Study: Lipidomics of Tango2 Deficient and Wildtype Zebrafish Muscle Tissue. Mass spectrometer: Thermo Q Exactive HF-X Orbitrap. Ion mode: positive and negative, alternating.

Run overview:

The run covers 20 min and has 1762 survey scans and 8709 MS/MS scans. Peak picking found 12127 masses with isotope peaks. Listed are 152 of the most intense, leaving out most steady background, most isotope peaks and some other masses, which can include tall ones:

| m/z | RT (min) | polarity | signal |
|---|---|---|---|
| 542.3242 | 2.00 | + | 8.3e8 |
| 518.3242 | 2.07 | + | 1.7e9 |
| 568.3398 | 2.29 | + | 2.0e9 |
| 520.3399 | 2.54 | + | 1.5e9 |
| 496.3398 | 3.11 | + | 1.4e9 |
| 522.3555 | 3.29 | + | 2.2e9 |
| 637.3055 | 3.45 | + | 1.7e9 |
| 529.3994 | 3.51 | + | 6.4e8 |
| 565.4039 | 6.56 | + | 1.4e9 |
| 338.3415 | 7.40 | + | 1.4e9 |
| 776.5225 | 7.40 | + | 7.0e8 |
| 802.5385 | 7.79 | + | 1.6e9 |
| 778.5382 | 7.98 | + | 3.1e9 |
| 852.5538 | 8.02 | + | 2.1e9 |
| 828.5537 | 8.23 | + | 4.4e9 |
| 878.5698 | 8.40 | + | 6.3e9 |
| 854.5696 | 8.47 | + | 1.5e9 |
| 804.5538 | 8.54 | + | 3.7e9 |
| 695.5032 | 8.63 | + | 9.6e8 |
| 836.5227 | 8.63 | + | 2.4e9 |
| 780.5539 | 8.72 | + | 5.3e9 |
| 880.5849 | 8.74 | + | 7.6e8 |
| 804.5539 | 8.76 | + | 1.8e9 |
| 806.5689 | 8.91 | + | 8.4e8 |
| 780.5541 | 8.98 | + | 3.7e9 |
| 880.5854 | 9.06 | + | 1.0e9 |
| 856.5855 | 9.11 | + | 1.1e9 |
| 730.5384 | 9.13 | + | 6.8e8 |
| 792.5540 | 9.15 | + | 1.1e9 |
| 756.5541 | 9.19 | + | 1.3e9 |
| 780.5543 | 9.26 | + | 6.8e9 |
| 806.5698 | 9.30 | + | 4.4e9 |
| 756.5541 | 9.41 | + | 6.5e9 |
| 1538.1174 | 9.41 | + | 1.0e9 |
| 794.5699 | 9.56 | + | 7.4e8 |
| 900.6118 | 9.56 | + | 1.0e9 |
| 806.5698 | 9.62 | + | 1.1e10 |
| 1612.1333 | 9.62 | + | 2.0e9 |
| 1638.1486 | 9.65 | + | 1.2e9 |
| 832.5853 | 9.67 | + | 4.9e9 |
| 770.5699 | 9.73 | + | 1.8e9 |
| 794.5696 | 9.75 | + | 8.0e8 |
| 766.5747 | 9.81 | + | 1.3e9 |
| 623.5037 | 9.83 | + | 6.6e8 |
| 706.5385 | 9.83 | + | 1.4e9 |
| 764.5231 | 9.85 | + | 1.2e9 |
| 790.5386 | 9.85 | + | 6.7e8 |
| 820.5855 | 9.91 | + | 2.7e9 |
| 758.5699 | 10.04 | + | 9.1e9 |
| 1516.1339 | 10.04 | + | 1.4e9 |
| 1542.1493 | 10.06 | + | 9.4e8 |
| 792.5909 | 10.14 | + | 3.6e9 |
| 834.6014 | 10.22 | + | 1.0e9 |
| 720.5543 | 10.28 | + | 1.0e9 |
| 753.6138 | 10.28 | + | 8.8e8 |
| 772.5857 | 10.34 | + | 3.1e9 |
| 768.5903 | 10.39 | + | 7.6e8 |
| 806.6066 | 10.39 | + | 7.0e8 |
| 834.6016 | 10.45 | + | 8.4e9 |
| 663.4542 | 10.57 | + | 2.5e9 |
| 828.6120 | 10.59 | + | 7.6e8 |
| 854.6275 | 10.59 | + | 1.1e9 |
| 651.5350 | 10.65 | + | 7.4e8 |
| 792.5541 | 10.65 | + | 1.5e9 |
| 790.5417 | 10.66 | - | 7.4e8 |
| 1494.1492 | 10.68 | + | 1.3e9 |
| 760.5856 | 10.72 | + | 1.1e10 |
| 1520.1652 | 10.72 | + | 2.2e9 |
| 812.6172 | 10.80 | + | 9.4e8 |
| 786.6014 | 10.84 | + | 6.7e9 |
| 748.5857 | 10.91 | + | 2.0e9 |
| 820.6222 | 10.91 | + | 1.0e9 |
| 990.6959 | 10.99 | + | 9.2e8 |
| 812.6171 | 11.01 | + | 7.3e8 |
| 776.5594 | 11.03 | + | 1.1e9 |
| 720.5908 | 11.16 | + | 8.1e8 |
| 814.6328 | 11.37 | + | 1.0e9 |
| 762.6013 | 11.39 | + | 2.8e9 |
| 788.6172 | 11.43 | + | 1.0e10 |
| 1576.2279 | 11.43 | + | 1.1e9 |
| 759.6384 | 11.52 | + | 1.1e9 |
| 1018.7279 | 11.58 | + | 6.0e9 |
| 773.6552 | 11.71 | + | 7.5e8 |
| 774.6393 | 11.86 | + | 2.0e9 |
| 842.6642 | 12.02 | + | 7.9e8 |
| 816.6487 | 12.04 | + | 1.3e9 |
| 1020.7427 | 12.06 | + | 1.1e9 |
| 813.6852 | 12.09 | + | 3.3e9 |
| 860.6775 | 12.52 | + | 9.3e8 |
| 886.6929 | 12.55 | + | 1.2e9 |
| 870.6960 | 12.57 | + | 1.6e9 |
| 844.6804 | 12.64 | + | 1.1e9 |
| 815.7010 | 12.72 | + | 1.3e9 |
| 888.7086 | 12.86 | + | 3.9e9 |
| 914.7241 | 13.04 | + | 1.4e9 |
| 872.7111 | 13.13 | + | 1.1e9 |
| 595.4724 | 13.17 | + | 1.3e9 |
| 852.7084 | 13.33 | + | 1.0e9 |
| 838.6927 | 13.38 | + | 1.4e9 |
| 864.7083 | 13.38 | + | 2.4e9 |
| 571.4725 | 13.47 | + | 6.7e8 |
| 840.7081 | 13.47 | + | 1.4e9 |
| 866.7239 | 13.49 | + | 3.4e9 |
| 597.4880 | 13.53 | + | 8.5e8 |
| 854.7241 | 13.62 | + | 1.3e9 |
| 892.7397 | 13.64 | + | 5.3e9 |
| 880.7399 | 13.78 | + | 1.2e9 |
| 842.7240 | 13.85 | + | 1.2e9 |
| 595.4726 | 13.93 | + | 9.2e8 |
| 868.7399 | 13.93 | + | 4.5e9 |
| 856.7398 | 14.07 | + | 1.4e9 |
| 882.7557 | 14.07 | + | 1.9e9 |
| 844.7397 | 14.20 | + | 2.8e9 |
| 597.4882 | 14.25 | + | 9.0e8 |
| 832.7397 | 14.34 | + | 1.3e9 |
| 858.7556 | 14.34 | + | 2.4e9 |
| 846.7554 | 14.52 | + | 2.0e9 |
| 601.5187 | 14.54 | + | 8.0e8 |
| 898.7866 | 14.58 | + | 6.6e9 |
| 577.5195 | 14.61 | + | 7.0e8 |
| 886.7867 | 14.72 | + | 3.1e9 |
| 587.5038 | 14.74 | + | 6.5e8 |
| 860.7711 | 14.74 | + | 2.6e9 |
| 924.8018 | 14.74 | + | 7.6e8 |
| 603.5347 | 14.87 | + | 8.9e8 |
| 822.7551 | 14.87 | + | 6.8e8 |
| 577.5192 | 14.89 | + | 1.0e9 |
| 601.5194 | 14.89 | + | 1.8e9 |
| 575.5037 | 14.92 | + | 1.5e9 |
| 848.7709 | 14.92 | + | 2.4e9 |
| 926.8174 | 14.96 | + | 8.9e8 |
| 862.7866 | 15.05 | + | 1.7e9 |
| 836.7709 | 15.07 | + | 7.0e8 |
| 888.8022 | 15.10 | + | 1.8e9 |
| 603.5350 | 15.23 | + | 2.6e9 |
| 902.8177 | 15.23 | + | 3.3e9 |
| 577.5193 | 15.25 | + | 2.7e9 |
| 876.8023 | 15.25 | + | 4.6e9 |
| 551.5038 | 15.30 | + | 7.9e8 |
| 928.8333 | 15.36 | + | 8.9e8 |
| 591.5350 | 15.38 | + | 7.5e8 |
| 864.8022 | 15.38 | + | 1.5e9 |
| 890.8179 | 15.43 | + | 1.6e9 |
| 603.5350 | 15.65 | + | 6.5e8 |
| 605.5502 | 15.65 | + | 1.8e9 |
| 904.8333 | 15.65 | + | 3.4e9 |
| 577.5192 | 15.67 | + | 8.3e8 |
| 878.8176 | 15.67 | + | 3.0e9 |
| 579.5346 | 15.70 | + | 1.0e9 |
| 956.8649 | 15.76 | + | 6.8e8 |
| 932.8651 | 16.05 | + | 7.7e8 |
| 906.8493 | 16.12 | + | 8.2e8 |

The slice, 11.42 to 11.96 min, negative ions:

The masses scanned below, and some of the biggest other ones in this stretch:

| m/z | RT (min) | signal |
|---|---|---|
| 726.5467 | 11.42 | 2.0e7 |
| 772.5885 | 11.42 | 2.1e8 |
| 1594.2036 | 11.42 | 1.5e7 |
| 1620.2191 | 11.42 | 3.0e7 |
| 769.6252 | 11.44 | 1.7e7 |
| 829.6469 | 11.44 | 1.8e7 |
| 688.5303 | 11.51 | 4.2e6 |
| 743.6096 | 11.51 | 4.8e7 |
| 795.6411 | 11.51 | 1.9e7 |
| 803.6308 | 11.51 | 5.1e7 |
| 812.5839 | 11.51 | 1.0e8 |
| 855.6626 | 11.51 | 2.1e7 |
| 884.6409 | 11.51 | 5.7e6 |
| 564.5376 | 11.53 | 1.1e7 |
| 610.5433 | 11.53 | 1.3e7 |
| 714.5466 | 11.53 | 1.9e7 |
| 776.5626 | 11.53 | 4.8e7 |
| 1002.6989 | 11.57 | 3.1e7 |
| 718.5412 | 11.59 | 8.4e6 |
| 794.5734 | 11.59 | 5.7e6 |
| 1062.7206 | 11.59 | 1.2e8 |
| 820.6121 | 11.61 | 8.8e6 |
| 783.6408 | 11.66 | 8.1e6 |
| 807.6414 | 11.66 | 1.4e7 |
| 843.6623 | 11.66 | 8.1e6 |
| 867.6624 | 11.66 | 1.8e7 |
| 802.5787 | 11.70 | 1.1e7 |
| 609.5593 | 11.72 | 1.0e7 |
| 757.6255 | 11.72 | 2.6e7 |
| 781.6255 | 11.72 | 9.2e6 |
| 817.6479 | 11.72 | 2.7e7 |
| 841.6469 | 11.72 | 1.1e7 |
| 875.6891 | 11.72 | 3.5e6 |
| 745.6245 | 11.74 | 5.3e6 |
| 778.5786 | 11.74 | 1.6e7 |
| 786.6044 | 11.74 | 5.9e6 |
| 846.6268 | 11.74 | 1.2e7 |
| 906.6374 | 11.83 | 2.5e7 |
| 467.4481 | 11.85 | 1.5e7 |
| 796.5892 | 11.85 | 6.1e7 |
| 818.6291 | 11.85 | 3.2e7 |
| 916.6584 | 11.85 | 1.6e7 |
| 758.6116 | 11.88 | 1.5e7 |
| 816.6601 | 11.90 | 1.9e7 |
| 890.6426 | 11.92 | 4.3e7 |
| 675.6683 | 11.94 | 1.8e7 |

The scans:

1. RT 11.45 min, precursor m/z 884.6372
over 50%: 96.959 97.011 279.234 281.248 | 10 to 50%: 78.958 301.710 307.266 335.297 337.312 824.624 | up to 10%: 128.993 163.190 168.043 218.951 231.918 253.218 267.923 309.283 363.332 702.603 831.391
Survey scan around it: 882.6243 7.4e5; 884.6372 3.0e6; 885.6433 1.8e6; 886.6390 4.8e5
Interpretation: Fragments are those of a phosphatidylcholine. Mass fits PC 40:3, C48H90NO8P, as [M+HCOO]-.
Fragment ions:
  168.043 C4H11NO4P-
  253.218 C16H29O2-
  279.234 C18H31O2-
  307.266 C20H35O2-
  335.297 C22H39O2-
  337.312 C22H41O2-
  824.624 C47H87NO8P- (C2H4O2 lost)

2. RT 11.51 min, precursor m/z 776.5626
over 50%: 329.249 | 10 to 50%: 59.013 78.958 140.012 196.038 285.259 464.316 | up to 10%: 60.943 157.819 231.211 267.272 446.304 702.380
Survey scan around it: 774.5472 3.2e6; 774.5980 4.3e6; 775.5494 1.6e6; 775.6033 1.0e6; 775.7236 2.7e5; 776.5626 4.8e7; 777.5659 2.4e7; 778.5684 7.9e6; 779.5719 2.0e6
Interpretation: C45H79NO7P-; most likely C45H80NO7P as [M-H]-. No structure assigned. Confidence 0.99. Class: Glycerophospholipids.
Fragment ions:
  140.012 C2H7NO4P-
  196.038 C5H11NO5P-
  285.259 C21H33-
  329.249 C22H33O2-
  446.304 C23H45NO5P-
  464.316 C23H47NO6P-

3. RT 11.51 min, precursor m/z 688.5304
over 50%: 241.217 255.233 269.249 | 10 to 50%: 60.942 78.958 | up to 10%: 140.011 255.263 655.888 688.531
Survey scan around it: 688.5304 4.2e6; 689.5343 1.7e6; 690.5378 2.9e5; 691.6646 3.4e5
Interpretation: C38H75NO7P-; most likely C38H76NO7P as [M-H]-. No structure assigned. Confidence 0.94.
Fragment ions:
  241.217 C15H29O2-
  255.233 C16H31O2-
  269.249 C17H33O2-
  688.531 C38H75NO7P- (precursor)

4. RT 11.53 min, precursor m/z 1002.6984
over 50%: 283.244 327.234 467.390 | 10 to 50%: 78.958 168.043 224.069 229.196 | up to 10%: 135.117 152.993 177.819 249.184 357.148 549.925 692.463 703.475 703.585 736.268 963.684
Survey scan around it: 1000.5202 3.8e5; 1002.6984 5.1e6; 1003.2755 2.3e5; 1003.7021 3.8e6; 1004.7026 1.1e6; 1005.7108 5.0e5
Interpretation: The ion is C61H97NO8P-. Another ion of the same compound would help confirm this. Confidence 0.90.
Fragment ions:
  168.043 C8H8O4-•
  224.069 C11H12O5-•
  283.244 C21H31-
  327.234 C22H31O2-
  357.148 C17H26O6P-
  703.475 C41H68O7P-

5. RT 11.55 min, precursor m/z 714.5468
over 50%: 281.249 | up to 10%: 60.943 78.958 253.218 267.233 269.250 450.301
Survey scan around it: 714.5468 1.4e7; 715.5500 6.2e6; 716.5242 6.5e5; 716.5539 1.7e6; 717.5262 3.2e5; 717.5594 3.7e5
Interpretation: C40H77NO7P-; most likely C40H78NO7P as [M-H]-. No structure assigned. Confidence 0.97. Class: Glycerophospholipids.
Fragment ions:
  269.250 C17H33O2-
  281.249 C18H33O2-
  450.301 C22H45NO6P-

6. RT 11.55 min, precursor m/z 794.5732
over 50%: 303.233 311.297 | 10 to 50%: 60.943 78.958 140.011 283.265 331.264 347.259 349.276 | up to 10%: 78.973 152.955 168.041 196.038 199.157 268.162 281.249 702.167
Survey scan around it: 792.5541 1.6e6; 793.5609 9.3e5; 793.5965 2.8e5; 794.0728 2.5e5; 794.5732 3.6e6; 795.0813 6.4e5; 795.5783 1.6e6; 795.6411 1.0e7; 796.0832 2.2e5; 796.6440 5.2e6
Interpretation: [M-H]- of PE 20:0_20:4, C45H82NO8P (rule-based lipid annotation).
Fragment ions:
  140.011 C6H4O4-•
  196.038 C5H11NO5P-
  281.249 C18H33O2-
  283.265 C18H35O2-
  303.233 C20H31O2-
  311.297 C20H39O2-
  349.276 C22H37O3-

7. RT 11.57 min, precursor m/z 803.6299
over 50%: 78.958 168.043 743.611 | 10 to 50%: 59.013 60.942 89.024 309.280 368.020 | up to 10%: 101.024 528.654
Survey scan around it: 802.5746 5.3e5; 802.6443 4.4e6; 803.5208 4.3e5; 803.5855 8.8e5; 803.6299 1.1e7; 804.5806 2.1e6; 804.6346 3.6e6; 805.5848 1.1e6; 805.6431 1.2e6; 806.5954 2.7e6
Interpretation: Lipid: SM 38:1;O2 (C43H87N2O6P, [M+HCOO]-).
Fragment ions:
  168.043 C4H11NO4P-
  309.280 C20H37O2-
  743.611 C42H84N2O6P- (C2H4O2 lost)

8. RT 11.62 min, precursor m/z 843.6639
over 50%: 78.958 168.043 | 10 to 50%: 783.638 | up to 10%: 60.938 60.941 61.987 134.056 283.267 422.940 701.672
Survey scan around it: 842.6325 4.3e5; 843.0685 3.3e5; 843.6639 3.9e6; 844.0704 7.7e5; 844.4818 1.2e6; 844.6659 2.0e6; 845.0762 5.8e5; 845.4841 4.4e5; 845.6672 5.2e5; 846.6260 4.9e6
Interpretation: SM 41:2;O2, C46H91N2O6P, [M+HCOO]-; sphingomyelin by its class-specific fragments. Only the total of carbons and double bonds is known.
Fragment ions:
  168.043 C8H8O4-•
  783.638 C45H88N2O6P- (C2H4O2 lost)

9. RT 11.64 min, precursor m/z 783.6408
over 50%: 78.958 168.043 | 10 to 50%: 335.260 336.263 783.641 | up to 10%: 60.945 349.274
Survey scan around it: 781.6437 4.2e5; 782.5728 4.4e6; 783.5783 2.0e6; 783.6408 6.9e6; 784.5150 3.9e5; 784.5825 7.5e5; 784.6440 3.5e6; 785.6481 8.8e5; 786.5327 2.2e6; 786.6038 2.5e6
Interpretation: Comes out with scan 8, which has this ion among its fragments, so it may be a piece broken off in the ion source. Going by this scan only: Tentative composition C45H88N2O6P-. Another ion of the same compound would help confirm this.

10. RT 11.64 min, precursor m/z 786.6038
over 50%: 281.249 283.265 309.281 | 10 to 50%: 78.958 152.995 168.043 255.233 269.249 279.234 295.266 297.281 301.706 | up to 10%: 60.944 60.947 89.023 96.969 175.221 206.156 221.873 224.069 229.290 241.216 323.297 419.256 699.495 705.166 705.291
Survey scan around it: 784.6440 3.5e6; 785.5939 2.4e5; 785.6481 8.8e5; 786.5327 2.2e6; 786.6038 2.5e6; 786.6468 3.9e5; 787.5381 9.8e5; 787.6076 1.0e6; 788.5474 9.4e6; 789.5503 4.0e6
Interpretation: Tentative composition C44H85NO8P-. Confidence 0.66. Class: Glycerophospholipids. The spectrum may be mixed.
Fragment ions:
  168.043 C8H8O4-•
  224.069 C7H15NO5P-
  255.233 C16H31O2-
  269.249 C17H33O2-
  279.234 C18H31O2-
  281.249 C18H33O2-
  283.265 C18H35O2-
  295.266 C19H35O2-
  297.281 C19H37O2-
  309.281 C20H37O2-

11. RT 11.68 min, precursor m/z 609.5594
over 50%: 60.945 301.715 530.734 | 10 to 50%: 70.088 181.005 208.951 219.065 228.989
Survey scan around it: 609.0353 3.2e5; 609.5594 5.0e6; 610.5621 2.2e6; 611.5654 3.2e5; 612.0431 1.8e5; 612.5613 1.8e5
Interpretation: Likely inorganic or metal-containing ion. Confidence 0.65.

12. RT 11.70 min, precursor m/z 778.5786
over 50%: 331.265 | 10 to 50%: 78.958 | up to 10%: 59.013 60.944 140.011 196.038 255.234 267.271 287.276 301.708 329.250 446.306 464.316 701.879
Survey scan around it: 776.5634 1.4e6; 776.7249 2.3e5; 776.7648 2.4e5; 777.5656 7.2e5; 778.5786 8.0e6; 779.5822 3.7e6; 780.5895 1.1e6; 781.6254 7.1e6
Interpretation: Lipid PE O-40:5 (C45H82NO7P, [M-H]-); chains and positions are not fixed. Confidence 0.94.
Fragment ions:
  140.011 C2H7NO4P-
  196.038 C5H11NO5P-
  255.234 C16H31O2-
  267.271 C18H35O-
  287.276 C21H35-
  329.250 C22H33O2-
  331.265 C22H35O2-
  446.306 C23H45NO5P-
  464.316 C23H47NO6P-

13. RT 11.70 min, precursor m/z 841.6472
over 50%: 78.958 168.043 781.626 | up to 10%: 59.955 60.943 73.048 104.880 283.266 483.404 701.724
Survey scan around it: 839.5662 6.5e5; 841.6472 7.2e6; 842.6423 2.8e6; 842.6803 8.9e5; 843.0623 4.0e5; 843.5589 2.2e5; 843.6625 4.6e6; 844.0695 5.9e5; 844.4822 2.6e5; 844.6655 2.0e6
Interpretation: Formula only (level 4): ion C47H90N2O8P-; adduct uncertain.
Fragment ions:
  168.043 C8H8O4-•
  781.626 C45H86N2O6P- (C2H4O2 lost)

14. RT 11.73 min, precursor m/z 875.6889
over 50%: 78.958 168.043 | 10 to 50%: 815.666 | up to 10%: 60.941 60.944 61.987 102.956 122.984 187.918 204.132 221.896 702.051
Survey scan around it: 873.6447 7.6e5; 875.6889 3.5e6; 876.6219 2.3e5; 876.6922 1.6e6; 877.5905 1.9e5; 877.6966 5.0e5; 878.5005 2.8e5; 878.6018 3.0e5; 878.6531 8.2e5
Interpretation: Tentative composition C48H96N2O9P-. Confidence 0.82.
Fragment ions:
  168.043 C8H8O4-•
  815.666 C46H92N2O7P- (C2H4O2 lost)

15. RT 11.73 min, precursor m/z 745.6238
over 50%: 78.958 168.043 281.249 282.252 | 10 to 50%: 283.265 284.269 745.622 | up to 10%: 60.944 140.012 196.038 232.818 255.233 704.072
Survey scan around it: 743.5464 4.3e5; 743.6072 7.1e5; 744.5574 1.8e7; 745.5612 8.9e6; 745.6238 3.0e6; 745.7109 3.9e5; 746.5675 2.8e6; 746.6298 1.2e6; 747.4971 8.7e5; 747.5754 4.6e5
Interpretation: Tentative composition C42H86N2O6P-. Another ion of the same compound would help confirm this. The spectrum may be mixed.

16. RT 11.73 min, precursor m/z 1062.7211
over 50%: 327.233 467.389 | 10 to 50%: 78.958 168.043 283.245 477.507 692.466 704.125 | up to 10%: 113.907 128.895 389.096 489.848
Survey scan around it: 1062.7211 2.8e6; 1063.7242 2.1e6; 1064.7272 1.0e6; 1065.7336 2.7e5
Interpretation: Lipid PC 54:12 (C62H100NO8P, [M+HCOO]-); chains and positions are not fixed. Confidence 0.90.
Fragment ions:
  168.043 C8H8O4-•
  283.245 C21H31-
  389.096 C23H18O4P-
  467.389 C25H56O5P-
  477.507 C33H65O-

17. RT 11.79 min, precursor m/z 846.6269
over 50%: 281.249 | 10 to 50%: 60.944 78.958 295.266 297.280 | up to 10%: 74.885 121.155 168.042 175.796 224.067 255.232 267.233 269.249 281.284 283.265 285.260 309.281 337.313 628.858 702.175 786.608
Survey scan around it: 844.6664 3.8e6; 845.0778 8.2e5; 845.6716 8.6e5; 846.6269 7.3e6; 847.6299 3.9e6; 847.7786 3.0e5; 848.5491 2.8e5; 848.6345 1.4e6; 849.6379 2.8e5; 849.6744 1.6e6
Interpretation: Level 3: PC 18:1_19:0 | C45H88NO8P | [M+HCOO]-.
Fragment ions:
  267.233 C17H31O2-
  281.249 C18H33O2-
  283.265 C18H35O2-
  285.260 C21H33-
  295.266 C19H35O2-
  297.280 C19H37O2-
  309.281 C20H37O2-
  337.313 C22H41O2-
  786.608 C44H85NO8P- (C2H4O2 lost)

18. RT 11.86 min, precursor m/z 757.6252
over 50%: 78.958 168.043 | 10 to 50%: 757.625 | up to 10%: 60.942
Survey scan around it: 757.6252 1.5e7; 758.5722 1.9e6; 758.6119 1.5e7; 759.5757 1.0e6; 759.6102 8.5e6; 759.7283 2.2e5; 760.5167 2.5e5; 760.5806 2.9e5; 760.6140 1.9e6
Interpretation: Tentative composition C43H86N2O6P-.

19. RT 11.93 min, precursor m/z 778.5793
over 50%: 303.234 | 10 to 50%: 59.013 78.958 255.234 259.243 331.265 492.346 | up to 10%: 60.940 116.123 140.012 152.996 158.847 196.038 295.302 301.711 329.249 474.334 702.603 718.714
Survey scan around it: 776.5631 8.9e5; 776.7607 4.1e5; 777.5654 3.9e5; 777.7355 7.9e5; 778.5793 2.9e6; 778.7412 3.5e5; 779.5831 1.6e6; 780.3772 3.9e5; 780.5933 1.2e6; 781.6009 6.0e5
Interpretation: C45H81NO7P-; most likely C45H82NO7P as [M-H]-. No structure assigned. Confidence 0.95.
Fragment ions:
  140.012 C2H7NO4P-
  152.996 C3H6O5P-
  255.234 C16H31O2-
  259.243 C19H31-
  295.302 C20H39O-
  303.234 C20H31O2-
  329.249 C22H33O2-
  331.265 C22H35O2-
  492.346 C25H51NO6P-

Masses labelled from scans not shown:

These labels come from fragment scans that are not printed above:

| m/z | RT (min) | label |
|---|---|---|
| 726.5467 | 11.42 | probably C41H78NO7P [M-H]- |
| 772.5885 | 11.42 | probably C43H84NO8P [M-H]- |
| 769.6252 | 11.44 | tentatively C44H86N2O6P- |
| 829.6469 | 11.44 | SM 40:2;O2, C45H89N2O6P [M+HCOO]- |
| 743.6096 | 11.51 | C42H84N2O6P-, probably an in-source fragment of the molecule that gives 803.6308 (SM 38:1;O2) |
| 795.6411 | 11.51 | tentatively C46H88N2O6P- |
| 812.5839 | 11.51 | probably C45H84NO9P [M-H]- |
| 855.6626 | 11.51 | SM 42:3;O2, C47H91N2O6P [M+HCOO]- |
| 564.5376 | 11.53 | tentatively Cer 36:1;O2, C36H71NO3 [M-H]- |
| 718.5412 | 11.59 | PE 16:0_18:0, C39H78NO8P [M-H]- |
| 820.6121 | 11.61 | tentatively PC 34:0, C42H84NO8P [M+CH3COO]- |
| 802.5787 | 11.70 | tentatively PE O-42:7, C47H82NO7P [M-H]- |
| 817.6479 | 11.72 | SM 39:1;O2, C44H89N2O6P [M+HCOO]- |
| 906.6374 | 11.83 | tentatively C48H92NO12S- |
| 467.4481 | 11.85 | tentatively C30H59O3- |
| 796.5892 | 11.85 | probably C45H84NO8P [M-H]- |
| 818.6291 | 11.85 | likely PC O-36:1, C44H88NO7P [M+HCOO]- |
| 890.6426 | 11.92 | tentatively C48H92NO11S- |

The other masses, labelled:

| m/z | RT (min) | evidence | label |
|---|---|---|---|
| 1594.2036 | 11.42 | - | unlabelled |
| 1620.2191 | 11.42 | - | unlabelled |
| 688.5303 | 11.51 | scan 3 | probably C38H76NO7P [M-H]- |
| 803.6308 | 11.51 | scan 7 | SM 38:1;O2, C43H87N2O6P [M+HCOO]- |
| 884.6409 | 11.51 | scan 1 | PC 40:3, C48H90NO8P [M+HCOO]- |
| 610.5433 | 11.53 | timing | probably [M+HCOO]- of the molecule that gives 564.5376 (tentatively Cer 36:1;O2) |
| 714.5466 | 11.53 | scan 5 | probably C40H78NO7P [M-H]- |
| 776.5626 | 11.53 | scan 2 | probably C45H80NO7P [M-H]- |
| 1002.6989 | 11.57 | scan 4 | probably C61H97NO8P- |
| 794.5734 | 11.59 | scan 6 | PE 20:0_20:4, C45H82NO8P [M-H]- |
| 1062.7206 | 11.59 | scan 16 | PC 54:12, C62H100NO8P [M+HCOO]- |
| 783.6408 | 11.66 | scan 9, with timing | C45H88N2O6P-, probably an in-source fragment of the molecule that gives 843.6623 (SM 41:2;O2) |
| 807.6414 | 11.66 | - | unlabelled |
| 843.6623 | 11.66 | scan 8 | SM 41:2;O2, C46H91N2O6P [M+HCOO]- |
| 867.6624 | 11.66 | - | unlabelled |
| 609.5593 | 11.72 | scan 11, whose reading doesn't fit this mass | unlabelled |
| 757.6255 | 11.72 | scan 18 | tentatively C43H86N2O6P- |
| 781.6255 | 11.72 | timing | probably an in-source fragment of the molecule that gives 841.6469 (C47H90N2O8P-) |
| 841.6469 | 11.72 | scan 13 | C47H90N2O8P- |
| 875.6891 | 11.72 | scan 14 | tentatively C48H96N2O9P- |
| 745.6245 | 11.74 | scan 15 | tentatively C42H86N2O6P- (the spectrum may be mixed) |
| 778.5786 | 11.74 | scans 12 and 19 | PE O-40:5, C45H82NO7P [M-H]- |
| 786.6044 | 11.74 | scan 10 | tentatively C44H85NO8P- (the spectrum may be mixed) |
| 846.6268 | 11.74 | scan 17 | PC 18:1_19:0, C45H88NO8P [M+HCOO]- |
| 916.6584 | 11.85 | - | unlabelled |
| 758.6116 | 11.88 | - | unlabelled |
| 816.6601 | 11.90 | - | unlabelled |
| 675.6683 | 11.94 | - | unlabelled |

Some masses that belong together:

- At 11.51 min, 2 masses probably come from one molecule, SM 38:1;O2 (C43H87N2O6P): 803.6308 [M+HCOO]- and 743.6096 fragment.
- At 11.53 min, 2 masses probably come from one molecule, tentatively Cer 36:1;O2 (C36H71NO3): 564.5376 [M-H]- and 610.5433 [M+HCOO]-.
- At 11.66 min, 2 masses probably come from one molecule, SM 41:2;O2 (C46H91N2O6P): 843.6623 [M+HCOO]- and 783.6408 fragment.